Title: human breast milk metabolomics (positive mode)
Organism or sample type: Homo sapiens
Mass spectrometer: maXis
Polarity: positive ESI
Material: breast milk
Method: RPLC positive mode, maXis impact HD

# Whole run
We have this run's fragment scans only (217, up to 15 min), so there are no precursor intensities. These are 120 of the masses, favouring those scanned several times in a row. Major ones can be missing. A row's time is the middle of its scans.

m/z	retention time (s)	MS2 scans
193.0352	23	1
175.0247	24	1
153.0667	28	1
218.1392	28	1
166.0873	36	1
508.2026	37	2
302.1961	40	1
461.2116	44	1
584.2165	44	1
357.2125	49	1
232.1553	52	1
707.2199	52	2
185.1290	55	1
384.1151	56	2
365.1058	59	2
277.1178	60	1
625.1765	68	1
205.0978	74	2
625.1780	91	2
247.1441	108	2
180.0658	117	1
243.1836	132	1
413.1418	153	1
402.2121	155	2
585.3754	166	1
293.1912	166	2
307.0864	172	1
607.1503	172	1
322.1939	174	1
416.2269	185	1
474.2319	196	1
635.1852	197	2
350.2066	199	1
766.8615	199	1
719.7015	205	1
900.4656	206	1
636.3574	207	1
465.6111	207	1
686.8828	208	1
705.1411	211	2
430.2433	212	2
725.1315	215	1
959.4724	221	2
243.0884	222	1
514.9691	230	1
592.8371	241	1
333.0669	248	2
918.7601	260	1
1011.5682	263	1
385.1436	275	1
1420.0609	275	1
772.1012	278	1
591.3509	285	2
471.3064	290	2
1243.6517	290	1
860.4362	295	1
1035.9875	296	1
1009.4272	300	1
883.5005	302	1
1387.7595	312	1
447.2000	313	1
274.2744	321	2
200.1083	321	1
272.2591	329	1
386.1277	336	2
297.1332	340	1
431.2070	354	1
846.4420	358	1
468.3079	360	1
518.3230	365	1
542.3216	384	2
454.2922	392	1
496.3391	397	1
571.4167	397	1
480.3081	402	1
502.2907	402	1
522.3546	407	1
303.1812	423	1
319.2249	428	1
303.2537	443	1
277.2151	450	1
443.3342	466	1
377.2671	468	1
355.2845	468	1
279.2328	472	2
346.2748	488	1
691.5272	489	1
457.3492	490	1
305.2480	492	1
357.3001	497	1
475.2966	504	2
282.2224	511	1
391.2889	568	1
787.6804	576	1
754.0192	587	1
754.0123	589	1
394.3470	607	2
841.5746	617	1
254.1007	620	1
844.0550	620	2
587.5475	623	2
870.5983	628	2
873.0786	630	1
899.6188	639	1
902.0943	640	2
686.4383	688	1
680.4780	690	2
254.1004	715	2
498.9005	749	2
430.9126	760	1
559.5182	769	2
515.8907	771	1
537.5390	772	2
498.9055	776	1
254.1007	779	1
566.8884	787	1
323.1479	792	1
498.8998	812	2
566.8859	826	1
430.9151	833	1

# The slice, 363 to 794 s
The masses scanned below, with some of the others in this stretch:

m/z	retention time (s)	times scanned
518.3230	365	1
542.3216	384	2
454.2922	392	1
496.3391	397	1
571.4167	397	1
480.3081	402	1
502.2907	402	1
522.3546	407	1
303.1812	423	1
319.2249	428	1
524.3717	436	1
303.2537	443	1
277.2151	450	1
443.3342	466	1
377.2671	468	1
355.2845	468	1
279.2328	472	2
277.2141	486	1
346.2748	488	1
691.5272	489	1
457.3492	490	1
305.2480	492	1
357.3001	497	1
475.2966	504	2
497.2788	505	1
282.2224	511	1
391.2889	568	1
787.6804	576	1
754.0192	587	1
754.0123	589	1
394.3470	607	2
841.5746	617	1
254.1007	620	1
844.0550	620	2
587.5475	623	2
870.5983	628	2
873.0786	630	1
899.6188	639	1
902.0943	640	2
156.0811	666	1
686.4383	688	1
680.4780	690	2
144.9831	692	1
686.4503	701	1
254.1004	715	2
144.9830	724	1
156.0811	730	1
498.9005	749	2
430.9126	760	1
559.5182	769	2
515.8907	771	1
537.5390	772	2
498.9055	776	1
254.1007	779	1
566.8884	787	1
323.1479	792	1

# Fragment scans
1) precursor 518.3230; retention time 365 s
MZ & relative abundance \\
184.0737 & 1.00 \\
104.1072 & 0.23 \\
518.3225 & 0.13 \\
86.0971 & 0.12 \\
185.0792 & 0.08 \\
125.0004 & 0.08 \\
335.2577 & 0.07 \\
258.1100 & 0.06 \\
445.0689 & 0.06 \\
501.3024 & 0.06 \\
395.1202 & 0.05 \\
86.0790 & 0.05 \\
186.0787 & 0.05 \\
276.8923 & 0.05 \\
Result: LPC 18:3, C26H48NO7P, [M+H]+; lysophosphatidylcholine by its class-specific fragments.
Peaks: 518.3225 precursor | 501.3024 C26H46O7P+ (NH3 lost) | 335.2577 C21H35O3+ (C5H14NO4P lost) | 258.1100 C8H21NO6P+ | 184.0737 C5H15NO4P+ | 125.0004 C2H6O4P+ | 104.1072 C5H14NO+ | 86.0971 C5H12N+

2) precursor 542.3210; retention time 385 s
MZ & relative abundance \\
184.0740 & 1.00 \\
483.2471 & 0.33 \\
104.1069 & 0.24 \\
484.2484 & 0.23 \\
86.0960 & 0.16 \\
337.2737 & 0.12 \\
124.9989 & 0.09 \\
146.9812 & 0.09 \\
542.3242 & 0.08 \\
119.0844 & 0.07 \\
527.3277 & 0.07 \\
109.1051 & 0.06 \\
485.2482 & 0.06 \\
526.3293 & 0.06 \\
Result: The ion is C26H50NNaO7P+. Likely class: Glycerophospholipids.
Peaks: 542.3242 precursor | 484.2484 C22H40NNaO7P+ (C4H10 lost) | 483.2471 C23H41NaO7P+ (C3H9N lost) | 146.9812 C2H5NaO4P+ | 104.1069 C5H14NO+ | 86.0960 C5H12N+

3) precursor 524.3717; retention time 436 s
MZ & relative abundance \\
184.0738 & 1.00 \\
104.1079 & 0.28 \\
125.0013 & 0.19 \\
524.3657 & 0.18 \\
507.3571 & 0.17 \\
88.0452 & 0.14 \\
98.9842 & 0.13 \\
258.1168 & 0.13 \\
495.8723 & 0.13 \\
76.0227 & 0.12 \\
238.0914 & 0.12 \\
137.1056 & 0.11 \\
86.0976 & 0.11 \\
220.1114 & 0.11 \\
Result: Lipid: LPC 18:0 (C26H54NO7P, [M+H]+).
Peaks: 184.0738 C5H15NO4P+ | 125.0013 C2H6O4P+ | 104.1079 C5H14NO+ | 98.9842 H4O4P+ | 86.0976 C5H12N+

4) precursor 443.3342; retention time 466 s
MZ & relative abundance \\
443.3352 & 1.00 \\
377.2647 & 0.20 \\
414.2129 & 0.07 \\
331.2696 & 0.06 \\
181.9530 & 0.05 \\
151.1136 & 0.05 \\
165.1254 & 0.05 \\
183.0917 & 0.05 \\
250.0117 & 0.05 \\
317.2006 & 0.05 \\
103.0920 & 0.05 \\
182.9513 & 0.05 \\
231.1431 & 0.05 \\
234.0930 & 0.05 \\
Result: By mass alone: 151.1136 C10H15O+.

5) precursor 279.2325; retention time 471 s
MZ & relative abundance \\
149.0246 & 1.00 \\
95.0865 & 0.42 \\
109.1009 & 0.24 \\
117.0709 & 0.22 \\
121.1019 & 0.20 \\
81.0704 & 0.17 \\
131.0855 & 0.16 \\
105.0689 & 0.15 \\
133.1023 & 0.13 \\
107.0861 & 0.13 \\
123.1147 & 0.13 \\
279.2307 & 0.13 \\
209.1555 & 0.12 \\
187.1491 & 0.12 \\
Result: The ion is C18H31O2+.
Peaks: 279.2307 precursor | 209.1555 C13H21O2+ (C5H10 lost) | 133.1023 C10H13+ (C8H18O2 lost) | 131.0855 C10H11+ | 121.1019 C9H13+ (C9H18O2 lost) | 117.0709 C9H9+ | 109.1009 C8H13+ (C10H18O2 lost) | 107.0861 C8H11+ (C10H20O2 lost) | 105.0689 C8H9+ (C10H22O2 lost) | 95.0865 C7H11+ (C11H20O2 lost) | 81.0704 C6H9+ (C12H22O2 lost)

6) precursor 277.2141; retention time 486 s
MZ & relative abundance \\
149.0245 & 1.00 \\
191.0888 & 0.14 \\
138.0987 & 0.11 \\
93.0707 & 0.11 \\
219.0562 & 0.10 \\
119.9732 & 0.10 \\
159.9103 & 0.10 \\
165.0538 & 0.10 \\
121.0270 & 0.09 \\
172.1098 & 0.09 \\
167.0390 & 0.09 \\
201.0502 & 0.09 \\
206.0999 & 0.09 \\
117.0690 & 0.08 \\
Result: Ion formula probably C18H29O2+. This scan alone may not settle the call. Some main peaks are unassigned, so the spectrum may be mixed.

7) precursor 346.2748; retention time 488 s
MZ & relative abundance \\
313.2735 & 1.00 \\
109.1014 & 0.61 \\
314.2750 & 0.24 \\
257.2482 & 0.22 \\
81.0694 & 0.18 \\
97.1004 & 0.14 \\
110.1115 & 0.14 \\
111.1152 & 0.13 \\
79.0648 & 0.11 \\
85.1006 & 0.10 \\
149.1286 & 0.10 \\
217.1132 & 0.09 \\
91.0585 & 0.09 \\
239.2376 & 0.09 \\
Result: Ion formula probably C22H36NO2+. This ion alone may not settle the call.

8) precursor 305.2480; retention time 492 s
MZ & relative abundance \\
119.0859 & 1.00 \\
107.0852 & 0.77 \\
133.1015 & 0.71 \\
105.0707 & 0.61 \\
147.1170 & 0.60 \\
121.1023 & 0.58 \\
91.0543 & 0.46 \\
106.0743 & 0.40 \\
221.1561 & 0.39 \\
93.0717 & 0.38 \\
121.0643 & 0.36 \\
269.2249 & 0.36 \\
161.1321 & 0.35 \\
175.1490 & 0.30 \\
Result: Tentatively the lipid FA 20:4 (C20H32O2, [M+H]+).
Peaks: 269.2249 C20H29+ (2 H2O lost) | 221.1561 C14H21O2+ (C6H12 lost) | 175.1490 C13H19+ (C7H14O2 lost) | 161.1321 C12H17+ (C8H16O2 lost) | 147.1170 C11H15+ (C9H18O2 lost) | 133.1015 C10H13+ (C10H20O2 lost) | 121.1023 C9H13+ (C11H20O2 lost) | 121.0643 C8H9O+ (C12H24O lost) | 119.0859 C9H11+ (C11H22O2 lost) | 107.0852 C8H11+ (C12H22O2 lost) | 105.0707 C8H9+ | 93.0717 C7H9+ | 91.0543 C7H7+

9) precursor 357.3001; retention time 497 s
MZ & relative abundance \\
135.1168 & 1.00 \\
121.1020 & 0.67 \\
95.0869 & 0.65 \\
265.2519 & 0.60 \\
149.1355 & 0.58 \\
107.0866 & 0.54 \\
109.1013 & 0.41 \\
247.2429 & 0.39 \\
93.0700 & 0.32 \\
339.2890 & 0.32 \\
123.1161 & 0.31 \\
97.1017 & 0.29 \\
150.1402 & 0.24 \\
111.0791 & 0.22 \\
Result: Tentative: MG 18:1 (C21H40O4, [M+H]+).
Peaks: 339.2890 C21H39O3+ (H2O lost) | 265.2519 C18H33O+ (C3H8O3 lost) | 247.2429 C18H31+ | 135.1168 C10H15+ | 123.1161 C9H15+ | 121.1020 C9H13+ | 111.0791 C7H11O+ | 109.1013 C8H13+ | 107.0866 C8H11+ | 97.1017 C7H13+ | 95.0869 C7H11+ | 93.0700 C7H9+

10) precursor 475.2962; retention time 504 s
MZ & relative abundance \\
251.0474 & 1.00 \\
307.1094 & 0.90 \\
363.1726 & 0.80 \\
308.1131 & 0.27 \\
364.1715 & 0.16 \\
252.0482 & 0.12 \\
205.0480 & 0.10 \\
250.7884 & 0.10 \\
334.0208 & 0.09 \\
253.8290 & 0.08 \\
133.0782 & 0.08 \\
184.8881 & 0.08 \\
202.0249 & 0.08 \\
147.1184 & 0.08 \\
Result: Ion C28H44O4P+, likely [M+H]+ of C28H43O4P; structure open. Likely class: Organic phosphoric acids and derivatives. This scan alone may not settle the call.
Candidates for C28H43O4P [M+H]+, with the chance of each: bis(2,4-ditert-butylphenyl) hydrogen phosphate, CC(C)(C)c1ccc(OP(=O)(O)Oc2ccc(C(C)(C)C)cc2C(C)(C)C)c(C(C)(C)C)c1, p=0.47 | none of these, p=0.53
Peaks: 363.1726 C20H28O4P+ (C8H16 lost) | 307.1094 C16H20O4P+ (C12H24 lost) | 147.1184 C11H15+

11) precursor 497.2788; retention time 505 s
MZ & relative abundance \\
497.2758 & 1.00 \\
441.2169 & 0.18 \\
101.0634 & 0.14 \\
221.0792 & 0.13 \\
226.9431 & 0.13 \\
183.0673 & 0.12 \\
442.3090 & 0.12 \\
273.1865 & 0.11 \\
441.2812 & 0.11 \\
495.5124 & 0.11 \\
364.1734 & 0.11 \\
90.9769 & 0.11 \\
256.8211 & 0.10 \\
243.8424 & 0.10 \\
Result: Elutes with scan 10, and the two masses fit one molecule, C28H43O4P, as [M+H]+ there and [M+Na]+ here. From this scan alone: Ion formula probably C30H38N2NaO3+. This ion alone may not settle the call.

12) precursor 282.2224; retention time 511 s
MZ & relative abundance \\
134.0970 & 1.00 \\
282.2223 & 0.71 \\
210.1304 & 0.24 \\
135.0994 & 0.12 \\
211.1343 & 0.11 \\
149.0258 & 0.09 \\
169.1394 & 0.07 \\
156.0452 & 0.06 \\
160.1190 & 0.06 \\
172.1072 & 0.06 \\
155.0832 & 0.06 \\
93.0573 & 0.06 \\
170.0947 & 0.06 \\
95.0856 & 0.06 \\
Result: Ion C20H28N+, likely [M+H]+ of C20H27N; structure open.
Candidates for C20H27N [M+H]+, with the chance of each: DBDPA, CC(C)(C)c1ccc(Nc2ccc(C(C)(C)C)cc2)cc1, p=0.47 | N-phenyl-4-(2,4,4-trimethylpentan-2-yl)aniline, CC(C)(C)CC(C)(C)c1ccc(Nc2ccccc2)cc1, p=0.24 | none of these, p=0.29
Peaks: 282.2223 precursor | 210.1304 C15H16N+ (C5H12 lost) | 134.0970 C9H12N+ (C11H16 lost) | 95.0856 C7H11+ (C13H17N lost)

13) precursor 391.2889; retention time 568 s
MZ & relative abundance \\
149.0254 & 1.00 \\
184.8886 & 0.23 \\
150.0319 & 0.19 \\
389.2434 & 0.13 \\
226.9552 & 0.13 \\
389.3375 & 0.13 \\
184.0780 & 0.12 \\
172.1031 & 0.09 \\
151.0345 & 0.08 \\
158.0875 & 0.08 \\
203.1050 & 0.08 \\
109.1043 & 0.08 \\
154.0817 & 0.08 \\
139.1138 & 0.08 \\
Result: Ion formula probably C24H39O4+. This scan alone may not settle the call. Some main peaks are unassigned, so the spectrum may be mixed.

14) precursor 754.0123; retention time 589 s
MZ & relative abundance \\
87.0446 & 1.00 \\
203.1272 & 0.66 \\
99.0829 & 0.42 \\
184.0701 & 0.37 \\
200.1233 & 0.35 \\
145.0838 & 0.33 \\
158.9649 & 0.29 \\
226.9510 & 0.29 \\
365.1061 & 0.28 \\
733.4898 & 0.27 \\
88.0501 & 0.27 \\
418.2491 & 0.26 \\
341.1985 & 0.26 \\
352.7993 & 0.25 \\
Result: By mass alone: 87.0446 C4H7O2+.

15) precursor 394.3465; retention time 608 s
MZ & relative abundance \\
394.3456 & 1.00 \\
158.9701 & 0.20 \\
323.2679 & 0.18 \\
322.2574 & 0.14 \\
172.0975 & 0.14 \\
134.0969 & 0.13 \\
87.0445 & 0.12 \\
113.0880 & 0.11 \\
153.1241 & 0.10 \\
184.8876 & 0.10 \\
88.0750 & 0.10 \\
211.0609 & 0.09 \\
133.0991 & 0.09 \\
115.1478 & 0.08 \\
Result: The ion is C28H44N+. This scan alone may not settle the call.

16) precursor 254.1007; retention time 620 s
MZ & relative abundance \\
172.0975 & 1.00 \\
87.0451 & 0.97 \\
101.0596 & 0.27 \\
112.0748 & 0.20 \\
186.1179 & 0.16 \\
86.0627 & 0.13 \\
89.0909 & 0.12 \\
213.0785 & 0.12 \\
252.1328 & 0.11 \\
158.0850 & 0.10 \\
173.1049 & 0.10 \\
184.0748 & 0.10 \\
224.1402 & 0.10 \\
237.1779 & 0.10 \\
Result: [M+Na]+ of C10H17NO5; a weak lead is 2-[acetyl(2-acetyloxyethyl)amino]ethyl acetate, CC(=O)OCCN(CCOC(C)=O)C(C)=O or something close to it.
Candidates for C10H17NO5 [M+Na]+, with the chance of each: 2-[acetyl(2-acetyloxyethyl)amino]ethyl acetate, CC(=O)OCCN(CCOC(C)=O)C(C)=O, p=0.35 | none of these, p=0.65
Peaks: 213.0785 C10H13O5+ | 172.0975 C8H14NO3+ (C2H3NaO2 lost) | 101.0596 C5H9O2+ (C5H8NNaO3 lost) | 87.0451 C4H7O2+ (C6H10NNaO3 lost)

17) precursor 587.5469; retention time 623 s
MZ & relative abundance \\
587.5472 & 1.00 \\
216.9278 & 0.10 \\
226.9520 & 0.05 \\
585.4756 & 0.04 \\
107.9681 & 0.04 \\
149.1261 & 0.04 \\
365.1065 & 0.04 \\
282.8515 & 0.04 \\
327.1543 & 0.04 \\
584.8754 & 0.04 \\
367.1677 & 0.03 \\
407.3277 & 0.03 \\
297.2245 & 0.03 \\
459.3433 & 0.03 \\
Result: The ion is C36H72N2NaO2+. This ion alone may not settle the call.

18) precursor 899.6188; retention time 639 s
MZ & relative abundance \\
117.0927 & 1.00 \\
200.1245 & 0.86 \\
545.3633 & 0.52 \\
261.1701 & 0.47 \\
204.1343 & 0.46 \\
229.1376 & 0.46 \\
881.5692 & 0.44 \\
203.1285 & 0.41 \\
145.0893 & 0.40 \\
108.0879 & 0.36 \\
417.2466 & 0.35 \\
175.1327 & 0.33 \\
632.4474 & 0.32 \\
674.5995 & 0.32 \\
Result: By mass alone: 117.0927 C6H13O2+.

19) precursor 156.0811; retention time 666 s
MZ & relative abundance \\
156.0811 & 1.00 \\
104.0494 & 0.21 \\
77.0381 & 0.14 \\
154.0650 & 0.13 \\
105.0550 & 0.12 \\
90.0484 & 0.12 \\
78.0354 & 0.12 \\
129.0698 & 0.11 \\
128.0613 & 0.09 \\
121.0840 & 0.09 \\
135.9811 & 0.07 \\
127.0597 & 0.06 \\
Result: Ion C11H10N+, likely [M+H]+ of C11H9N; structure open.
Candidates, with the chance of each: 2-Phenylpyridine, c1ccc(-c2ccccn2)cc1 as [M+H]+, p=0.25 | 4-phenylpyridine, c1ccc(-c2ccncc2)cc1 as [M+H]+, p=0.11 | (1-phenylpyrrol-3-yl)methanol, OCc1ccn(-c2ccccc2)c1 as [M+H-H2O]+, p=0.09 | 1-phenylpyridin-1-ium, c1ccc(-[n+]2ccccc2)cc1 as [M]+, p=0.06 | (2-phenyl-1H-pyrrol-3-yl)methanol, OCc1cc[nH]c1-c1ccccc1 as [M+H-H2O]+, p=0.04 | none of these, p=0.45
Peaks: 156.0811 precursor | 129.0698 C10H9+ (HCN lost) | 104.0494 C7H6N+ (C4H4 lost) | 78.0354 C5H4N+ (C6H6 lost) | 77.0381 C6H5+ (C5H5N lost)

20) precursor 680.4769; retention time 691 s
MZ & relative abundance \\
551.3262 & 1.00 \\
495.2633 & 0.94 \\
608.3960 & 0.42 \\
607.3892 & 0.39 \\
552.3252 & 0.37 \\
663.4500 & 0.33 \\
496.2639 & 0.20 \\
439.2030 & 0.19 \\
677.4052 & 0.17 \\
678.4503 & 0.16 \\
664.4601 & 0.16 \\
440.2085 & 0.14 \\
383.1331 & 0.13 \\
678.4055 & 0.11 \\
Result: Ion formula probably C42H67NO4P+. Likely class: Organic phosphoric acids and derivatives.
Peaks: 663.4500 C42H64O4P+ (NH3 lost) | 607.3892 C38H56O4P+ (C4H11N lost) | 552.3252 C33H47NO4P+ (C9H20 lost) | 551.3262 C34H48O4P+ (C8H19N lost) | 495.2633 C30H40O4P+ (C12H27N lost) | 439.2030 C26H32O4P+

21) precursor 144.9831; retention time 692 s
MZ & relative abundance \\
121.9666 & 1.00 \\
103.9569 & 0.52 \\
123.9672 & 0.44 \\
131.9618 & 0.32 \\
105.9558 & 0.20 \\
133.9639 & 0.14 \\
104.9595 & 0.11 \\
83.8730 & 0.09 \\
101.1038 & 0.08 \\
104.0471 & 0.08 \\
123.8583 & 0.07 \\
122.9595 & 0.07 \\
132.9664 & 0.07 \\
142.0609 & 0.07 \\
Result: Reads as inorganic or metal-containing ion.

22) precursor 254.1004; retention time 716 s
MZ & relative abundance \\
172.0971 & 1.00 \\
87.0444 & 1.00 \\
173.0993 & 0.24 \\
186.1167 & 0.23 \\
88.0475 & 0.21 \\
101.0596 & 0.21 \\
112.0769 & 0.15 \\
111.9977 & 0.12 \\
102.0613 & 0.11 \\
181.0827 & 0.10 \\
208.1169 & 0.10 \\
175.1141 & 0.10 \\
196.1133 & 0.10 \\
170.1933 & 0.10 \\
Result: Ion formula probably C10H17NNaO5+.
Candidates for C10H17NO5 [M+Na]+, with the chance of each: 2-[acetyl(2-acetyloxyethyl)amino]ethyl acetate, CC(=O)OCCN(CCOC(C)=O)C(C)=O, p=0.40 | none of these, p=0.60
Peaks: 181.0827 C8H14NaO3+ (C2H3NO2 lost) | 172.0971 C8H14NO3+ (C2H3NaO2 lost) | 112.0769 C6H10NO+ (C4H7NaO4 lost) | 101.0596 C5H9O2+ (C5H8NNaO3 lost) | 87.0444 C4H7O2+ (C6H10NNaO3 lost)

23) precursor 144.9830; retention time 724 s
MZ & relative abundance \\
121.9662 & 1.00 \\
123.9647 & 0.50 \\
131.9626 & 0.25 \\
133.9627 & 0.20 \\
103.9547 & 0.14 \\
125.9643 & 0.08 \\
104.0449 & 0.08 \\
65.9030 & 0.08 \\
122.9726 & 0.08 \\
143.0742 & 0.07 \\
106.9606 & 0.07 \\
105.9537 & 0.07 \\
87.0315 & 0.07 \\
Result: Reads as inorganic or metal-containing ion.

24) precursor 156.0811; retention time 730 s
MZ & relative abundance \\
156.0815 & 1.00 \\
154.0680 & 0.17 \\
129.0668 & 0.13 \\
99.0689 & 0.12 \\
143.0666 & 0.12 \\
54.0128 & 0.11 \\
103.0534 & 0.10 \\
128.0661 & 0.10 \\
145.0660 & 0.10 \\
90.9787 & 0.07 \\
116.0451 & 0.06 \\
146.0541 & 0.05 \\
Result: Ion formula probably C11H10N+.

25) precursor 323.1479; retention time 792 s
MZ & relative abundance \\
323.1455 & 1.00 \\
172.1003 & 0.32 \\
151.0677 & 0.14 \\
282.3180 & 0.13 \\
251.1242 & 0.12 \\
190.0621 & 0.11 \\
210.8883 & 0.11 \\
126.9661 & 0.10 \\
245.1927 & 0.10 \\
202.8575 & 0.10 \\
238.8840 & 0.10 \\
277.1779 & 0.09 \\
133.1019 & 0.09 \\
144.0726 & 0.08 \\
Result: By mass alone: 133.1019 C10H13+.

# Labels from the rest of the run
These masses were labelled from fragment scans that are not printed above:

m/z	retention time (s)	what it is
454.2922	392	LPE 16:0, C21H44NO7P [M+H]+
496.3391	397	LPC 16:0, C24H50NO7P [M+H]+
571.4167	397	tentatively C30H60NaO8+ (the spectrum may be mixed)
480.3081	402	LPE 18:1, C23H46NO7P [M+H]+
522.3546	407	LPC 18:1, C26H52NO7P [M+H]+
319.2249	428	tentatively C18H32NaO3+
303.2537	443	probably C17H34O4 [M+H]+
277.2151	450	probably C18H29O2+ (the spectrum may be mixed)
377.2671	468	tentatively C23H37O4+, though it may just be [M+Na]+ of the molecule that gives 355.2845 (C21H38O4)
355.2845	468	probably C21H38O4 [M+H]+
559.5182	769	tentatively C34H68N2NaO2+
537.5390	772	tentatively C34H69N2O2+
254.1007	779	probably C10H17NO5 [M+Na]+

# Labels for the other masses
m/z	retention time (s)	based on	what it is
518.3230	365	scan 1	LPC 18:3, C26H48NO7P [M+H]+
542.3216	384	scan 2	C26H50NNaO7P+
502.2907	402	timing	probably [M+Na]+ of the molecule that gives 480.3081 (LPE 18:1)
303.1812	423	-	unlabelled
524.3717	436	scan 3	LPC 18:0, C26H54NO7P [M+H]+
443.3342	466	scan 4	unlabelled
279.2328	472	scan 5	C18H31O2+
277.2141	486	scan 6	tentatively C18H29O2+ (the spectrum may be mixed)
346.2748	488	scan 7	tentatively C22H36NO2+
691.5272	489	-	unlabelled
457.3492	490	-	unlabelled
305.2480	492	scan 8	tentatively FA 20:4, C20H32O2 [M+H]+
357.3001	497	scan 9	tentatively MG 18:1 or an isomer, C21H40O4 [M+H]+
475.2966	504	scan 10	probably C28H43O4P [M+H]+
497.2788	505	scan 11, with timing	tentatively C30H38N2NaO3+, though it may just be [M+Na]+ of the molecule that gives 475.2966 (C28H43O4P)
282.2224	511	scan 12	probably C20H27N [M+H]+
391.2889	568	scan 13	tentatively C24H39O4+ (the spectrum may be mixed)
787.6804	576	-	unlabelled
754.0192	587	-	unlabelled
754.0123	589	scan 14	unlabelled
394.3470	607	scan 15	probably C28H44N+
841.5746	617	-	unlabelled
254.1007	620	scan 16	tentatively 2-[acetyl(2-acetyloxyethyl)amino]ethyl acetate or an isomer, C10H17NO5 [M+Na]+, usually a lab contaminant
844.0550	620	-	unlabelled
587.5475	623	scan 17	probably C36H72N2NaO2+
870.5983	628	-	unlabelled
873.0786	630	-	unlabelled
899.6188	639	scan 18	unlabelled
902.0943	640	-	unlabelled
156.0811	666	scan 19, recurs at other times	probably C11H9N [M+H]+ (perhaps background, or a peak's tail)
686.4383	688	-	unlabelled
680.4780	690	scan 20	tentatively C42H67NO4P+
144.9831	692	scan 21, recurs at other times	probably an inorganic or metal-containing ion (perhaps background, or a peak's tail)
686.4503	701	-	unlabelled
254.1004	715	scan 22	tentatively C10H17NNaO5+
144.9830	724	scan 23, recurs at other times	probably an inorganic or metal-containing ion (perhaps background, or a peak's tail)
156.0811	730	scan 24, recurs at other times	tentatively C11H10N+ (perhaps background, or a peak's tail)
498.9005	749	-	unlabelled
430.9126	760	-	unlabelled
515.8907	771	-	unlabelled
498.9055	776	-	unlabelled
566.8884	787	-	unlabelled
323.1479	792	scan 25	unlabelled

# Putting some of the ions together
- At 402 s, 2 masses probably come from one molecule, LPE 18:1 (C23H46NO7P): 480.3081 [M+H]+ and 502.2907 [M+Na]+.